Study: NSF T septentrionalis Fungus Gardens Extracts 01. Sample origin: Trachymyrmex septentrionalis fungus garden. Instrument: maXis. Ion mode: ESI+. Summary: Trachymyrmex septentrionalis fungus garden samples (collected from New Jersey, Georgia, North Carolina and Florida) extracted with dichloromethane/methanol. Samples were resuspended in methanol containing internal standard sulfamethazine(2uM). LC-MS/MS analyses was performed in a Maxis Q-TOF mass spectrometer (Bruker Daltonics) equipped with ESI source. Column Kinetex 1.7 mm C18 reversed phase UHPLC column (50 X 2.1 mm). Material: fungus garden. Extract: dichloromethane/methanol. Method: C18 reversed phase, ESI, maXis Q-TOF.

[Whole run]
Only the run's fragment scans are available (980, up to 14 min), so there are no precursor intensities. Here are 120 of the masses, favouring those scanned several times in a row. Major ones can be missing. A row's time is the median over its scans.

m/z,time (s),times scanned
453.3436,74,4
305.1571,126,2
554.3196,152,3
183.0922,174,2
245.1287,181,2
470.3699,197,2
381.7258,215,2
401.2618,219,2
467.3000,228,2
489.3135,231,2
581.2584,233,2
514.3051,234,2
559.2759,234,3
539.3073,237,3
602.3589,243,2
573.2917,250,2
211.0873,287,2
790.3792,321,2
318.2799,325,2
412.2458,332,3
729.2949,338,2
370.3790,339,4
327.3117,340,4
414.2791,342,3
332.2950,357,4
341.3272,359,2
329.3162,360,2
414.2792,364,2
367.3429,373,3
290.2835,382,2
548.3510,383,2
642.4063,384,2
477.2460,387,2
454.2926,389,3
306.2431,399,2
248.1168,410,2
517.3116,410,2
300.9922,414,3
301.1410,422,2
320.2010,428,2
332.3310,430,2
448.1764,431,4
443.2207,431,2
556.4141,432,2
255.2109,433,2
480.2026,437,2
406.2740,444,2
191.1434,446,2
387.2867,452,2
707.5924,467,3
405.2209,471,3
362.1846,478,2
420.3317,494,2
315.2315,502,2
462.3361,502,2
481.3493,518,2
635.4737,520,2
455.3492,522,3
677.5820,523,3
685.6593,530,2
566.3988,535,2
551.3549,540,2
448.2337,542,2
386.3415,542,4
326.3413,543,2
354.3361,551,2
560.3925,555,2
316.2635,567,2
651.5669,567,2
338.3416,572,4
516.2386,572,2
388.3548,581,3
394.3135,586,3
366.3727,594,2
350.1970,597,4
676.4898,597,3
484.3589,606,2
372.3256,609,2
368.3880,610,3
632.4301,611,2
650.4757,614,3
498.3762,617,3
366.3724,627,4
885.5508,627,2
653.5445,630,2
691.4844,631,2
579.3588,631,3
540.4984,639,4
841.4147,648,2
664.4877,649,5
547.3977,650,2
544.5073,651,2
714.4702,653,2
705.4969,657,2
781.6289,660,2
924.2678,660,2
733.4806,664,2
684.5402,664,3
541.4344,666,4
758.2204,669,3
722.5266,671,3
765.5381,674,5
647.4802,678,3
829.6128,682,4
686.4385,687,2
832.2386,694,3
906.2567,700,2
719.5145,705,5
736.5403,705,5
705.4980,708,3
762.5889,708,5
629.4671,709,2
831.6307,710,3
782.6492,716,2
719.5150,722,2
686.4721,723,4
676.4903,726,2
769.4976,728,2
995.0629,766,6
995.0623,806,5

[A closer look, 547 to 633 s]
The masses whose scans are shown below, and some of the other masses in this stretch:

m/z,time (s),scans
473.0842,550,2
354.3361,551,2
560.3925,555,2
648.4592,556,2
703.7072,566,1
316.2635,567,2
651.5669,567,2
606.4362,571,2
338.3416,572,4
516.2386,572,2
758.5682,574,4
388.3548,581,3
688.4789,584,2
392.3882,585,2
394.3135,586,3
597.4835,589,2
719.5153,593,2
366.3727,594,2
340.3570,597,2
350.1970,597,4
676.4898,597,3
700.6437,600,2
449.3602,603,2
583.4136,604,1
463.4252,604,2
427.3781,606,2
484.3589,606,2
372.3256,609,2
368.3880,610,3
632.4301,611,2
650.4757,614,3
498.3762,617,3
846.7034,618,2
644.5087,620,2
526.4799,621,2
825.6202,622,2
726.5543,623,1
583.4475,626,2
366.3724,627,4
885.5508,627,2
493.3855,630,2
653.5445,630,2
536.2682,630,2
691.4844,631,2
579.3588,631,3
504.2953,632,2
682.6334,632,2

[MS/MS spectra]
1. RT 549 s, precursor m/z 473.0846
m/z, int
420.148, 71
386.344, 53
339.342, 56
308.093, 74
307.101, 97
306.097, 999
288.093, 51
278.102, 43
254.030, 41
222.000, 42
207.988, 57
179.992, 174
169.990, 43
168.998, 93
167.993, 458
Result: Candidate ion formulas, none certain: C18H21N2O11S+ 0.28.

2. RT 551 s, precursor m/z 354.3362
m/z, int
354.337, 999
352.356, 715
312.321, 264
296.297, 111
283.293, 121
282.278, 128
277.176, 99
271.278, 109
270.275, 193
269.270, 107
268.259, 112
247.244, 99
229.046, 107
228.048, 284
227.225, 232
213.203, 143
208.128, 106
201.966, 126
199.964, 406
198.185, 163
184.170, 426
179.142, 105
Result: Tentative composition C22H44NO2+.

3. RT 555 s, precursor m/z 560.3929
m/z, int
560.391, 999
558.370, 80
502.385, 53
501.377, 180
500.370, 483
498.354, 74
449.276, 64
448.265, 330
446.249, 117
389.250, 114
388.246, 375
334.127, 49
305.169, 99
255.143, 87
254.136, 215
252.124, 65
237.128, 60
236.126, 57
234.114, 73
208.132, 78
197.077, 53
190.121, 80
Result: Ion C31H55NNaO6+, likely [M+Na]+ of C31H55NO6; structure open. Confidence 0.81.
Peak formulas, by exact mass:
197.077 C8H14NaO4+
236.126 C11H19NNaO3+
237.128 C17H17O+
252.124 C13H18NO4+
254.136 C11H21NNaO4+
388.246 C21H35NNaO4+
446.249 C23H37NNaO6+
448.265 C23H39NNaO6+
449.276 C23H40NNaO6+•
498.354 C29H49NNaO4+
500.370 C29H51NNaO4+
501.377 C29H52NNaO4+•
502.385 C29H53NNaO4+
560.391 precursor

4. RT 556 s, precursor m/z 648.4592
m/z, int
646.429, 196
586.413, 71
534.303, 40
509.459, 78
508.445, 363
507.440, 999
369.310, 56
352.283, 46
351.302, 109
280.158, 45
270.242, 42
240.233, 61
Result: Level 3: PE 29:1 | C34H66NO8P | [M+H]+. Sum composition; the individual chains are not resolved.
Peak formulas, by exact mass:
270.242 C16H32NO2+
351.302 C19H44O3P+
352.283 C21H38NO3+
507.440 C32H59O4+

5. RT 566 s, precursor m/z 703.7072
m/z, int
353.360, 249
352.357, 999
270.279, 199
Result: Tentative composition C46H91N2O2+. Another ion of the same compound would help confirm this. Confidence 0.54.
Peak formulas, by exact mass:
270.279 C17H36NO+
352.357 C23H46NO+

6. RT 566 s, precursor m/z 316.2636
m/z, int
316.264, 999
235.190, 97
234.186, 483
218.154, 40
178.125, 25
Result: Candidate ion formulas, none certain: C21H34NO+ 0.78. Under C21H34NO+: assigned ions: 234.186 C15H24NO+, 218.154 C14H20NO+.

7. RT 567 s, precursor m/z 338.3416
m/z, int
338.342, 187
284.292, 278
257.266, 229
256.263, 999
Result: Ion C22H44NO+, likely [M+H]+ of C22H43NO; structure open. A better scan would help confirm this. Confidence 0.87.
Possible structures for C22H43NO [M+H]+ (probability):
N-cyclohexylhexadecanamide, CCCCCCCCCCCCCCCC(=O)NC1CCCCC1, p=0.19
not listed, p=0.81
Peak formulas, by exact mass:
256.263 C16H34NO+
338.342 precursor

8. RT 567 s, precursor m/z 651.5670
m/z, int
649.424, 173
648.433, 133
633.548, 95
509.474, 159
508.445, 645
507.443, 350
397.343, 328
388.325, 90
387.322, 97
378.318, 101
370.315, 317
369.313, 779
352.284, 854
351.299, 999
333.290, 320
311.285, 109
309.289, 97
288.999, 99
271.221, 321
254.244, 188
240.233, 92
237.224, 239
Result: Tentative composition C39H75N2O5+.

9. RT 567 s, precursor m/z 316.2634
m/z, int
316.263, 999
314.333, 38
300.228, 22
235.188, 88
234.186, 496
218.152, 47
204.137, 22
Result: Candidate ion formulas, none certain: C21H34NO+ 0.76. Under C21H34NO+: fragment formulas: 234.186 C15H24NO+, 204.137 C13H18NO+.

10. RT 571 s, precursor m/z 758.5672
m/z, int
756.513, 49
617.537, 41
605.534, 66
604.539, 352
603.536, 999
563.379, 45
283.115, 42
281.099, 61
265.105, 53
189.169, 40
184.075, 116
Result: Ion C42H81NO8P+, likely [M+H]+ of C42H80NO8P; structure open. Confidence 0.84. Likely class: Glycerophospholipids.
Peak formulas, by exact mass:
184.075 C12H10NO+
603.536 C39H71O4+

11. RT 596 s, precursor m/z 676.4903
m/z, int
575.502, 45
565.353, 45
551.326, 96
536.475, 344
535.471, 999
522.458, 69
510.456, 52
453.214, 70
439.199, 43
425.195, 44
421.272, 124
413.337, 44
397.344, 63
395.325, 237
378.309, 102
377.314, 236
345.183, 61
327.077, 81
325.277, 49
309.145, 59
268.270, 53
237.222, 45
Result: PE 31:1, C36H70NO8P, [M+H]+; phosphatidylethanolamine by its class-specific fragments.
Peak formulas, by exact mass:
237.222 C16H29O+
309.145 C13H26O6P+
345.183 C17H30O5P+
421.272 C21H42O6P+
535.471 C34H63O4+

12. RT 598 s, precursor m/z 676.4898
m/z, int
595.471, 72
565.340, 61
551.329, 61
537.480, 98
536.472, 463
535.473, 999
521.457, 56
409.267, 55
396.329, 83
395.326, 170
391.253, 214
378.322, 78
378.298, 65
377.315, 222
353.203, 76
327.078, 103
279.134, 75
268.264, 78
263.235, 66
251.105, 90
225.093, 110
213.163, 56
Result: Lipid: PE 31:1 (C36H70NO8P, [M+H]+).
Peak formulas, by exact mass:
213.163 C16H21+
251.105 C10H20O5P+
268.264 C17H34NO+
279.134 C12H24O5P+
378.322 C20H44NO5+
521.457 C33H61O4+
535.473 C34H63O4+
595.471 C32H68O7P+

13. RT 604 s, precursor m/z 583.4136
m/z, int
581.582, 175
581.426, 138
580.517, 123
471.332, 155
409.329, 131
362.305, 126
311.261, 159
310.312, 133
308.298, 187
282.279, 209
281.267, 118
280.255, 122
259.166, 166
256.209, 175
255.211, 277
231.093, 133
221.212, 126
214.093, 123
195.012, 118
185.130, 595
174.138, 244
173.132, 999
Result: Tentative composition C40H55O3+. A better scan would help confirm this. Much of the strong signal is not assigned to this ion.

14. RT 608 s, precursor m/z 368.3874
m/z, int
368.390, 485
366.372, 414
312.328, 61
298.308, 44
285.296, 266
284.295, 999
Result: Ion C24H50NO+, likely [M+H]+ of C24H49NO; structure open. Confidence 0.97.
Possible structures for C24H49NO [M+H]+ (probability):
N-hexyloctadecanamide, CCCCCCCCCCCCCCCCCC(=O)NCCCCCC, p=0.20
not listed, p=0.80
Peak formulas, by exact mass:
284.295 C18H38NO+
368.390 precursor

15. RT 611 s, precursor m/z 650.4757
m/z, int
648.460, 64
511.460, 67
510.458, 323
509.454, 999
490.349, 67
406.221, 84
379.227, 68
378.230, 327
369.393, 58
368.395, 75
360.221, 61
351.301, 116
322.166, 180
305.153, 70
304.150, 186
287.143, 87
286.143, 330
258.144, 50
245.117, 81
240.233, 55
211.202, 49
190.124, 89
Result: Fragments are those of a phosphatidylethanolamine. Mass fits PE 29:0, C34H68NO8P, as [M+H]+. Only the total of carbons and double bonds is known.
Peak formulas, by exact mass:
240.233 C15H30NO+
245.117 C15H17O3+
286.143 C17H20NO3+
322.166 C17H24NO5+
351.301 C19H44O3P+
509.454 C32H61O4+

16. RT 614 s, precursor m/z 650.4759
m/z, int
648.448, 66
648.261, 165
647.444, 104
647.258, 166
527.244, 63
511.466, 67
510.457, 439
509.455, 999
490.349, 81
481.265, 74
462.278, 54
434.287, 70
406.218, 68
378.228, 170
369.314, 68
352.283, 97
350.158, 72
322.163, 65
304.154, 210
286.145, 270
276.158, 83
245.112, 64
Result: Fragments are those of a phosphatidylethanolamine. Mass fits PE 29:0, C34H68NO8P, as [M+H]+. Only the total of carbons and double bonds is known.
Peak formulas, by exact mass:
276.158 C16H22NO3+
304.154 C17H22NO4+
322.163 C17H24NO5+
352.283 C21H38NO3+
509.455 C32H61O4+

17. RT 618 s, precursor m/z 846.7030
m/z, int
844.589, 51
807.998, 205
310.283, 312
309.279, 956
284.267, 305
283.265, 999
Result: Tentative composition C48H96NO10+. A better scan would help confirm this.

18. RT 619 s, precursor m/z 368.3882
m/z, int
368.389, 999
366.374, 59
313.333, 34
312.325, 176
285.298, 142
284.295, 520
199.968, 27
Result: Ion C24H50NO+, likely [M+H]+ of C24H49NO; structure open. Confidence 0.95.
Possible structures for C24H49NO [M+H]+ (probability):
N-hexyloctadecanamide, CCCCCCCCCCCCCCCCCC(=O)NCCCCCC, p=0.20
not listed, p=0.80
Peak formulas, by exact mass:
284.295 C18H38NO+
312.325 C20H42NO+
368.389 precursor

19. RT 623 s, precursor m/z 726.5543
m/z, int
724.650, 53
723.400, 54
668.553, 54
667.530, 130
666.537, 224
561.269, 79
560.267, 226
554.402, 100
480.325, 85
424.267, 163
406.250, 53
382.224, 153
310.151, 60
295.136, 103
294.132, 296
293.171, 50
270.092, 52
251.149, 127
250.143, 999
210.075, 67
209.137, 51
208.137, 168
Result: Tentative composition C41H76NO9+. A better scan would help confirm this. Confidence 0.51.
Peak formulas, by exact mass:
210.075 C10H12NO4+
250.143 C14H20NO3+
554.402 C31H56NO7+

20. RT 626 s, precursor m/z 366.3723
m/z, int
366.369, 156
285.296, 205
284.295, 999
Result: Ion C24H48NO+, likely [M+H]+ of C24H47NO; structure open. Confidence 0.92.
Possible structures for C24H47NO [M+H]+ (probability):
N-cyclohexyloctadecanamide, CCCCCCCCCCCCCCCCCC(=O)NC1CCCCC1, p=0.47
not listed, p=0.53
Peak formulas, by exact mass:
284.295 C18H38NO+
366.369 precursor

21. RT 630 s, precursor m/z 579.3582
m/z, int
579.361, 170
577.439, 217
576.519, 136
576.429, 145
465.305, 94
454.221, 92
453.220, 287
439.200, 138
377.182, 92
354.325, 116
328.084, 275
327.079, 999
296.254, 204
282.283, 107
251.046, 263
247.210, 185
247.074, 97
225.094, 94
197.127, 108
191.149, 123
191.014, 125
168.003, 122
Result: Tentative composition C36H52O4P+. A better scan would help confirm this.

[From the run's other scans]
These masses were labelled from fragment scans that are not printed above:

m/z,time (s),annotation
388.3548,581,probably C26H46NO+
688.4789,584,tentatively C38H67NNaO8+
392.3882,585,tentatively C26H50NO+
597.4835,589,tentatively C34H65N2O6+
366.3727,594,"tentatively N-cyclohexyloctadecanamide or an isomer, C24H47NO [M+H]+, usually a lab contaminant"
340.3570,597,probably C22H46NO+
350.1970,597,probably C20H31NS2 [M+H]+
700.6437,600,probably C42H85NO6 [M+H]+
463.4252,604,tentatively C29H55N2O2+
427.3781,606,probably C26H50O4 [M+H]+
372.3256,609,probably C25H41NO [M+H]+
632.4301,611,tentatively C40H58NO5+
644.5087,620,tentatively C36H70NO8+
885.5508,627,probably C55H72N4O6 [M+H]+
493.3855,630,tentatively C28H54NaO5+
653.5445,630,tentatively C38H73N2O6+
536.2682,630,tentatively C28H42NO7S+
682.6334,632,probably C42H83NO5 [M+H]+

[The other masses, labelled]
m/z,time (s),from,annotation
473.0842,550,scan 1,unlabelled
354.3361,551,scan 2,tentatively C22H44NO2+
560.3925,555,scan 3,probably C31H55NO6 [M+Na]+
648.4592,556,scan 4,"PE 29:1, C34H66NO8P [M+H]+"
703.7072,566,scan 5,tentatively C46H91N2O2+
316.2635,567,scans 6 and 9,unlabelled
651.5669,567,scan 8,tentatively C39H75N2O5+
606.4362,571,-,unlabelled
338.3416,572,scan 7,probably C22H43NO [M+H]+
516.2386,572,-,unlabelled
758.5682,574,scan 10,probably C42H80NO8P [M+H]+
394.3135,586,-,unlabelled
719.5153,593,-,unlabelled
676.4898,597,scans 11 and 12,"PE 31:1, C36H70NO8P [M+H]+"
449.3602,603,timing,probably [M+Na]+ of the molecule that gives 427.3781 (C26H50O4)
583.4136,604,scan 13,tentatively C40H55O3+ (the spectrum may be mixed)
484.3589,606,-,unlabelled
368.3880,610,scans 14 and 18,probably C24H49NO [M+H]+
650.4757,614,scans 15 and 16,"PE 29:0, C34H68NO8P [M+H]+"
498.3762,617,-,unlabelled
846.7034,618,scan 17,tentatively C48H96NO10+
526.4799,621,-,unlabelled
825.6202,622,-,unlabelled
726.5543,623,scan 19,tentatively C41H76NO9+
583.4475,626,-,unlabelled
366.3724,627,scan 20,probably C24H47NO [M+H]+
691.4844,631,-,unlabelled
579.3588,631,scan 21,tentatively C36H52O4P+
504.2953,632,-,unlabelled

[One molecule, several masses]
- At 606 s, 2 masses probably come from one molecule, C26H50O4: 427.3781 [M+H]+ and 449.3602 [M+Na]+.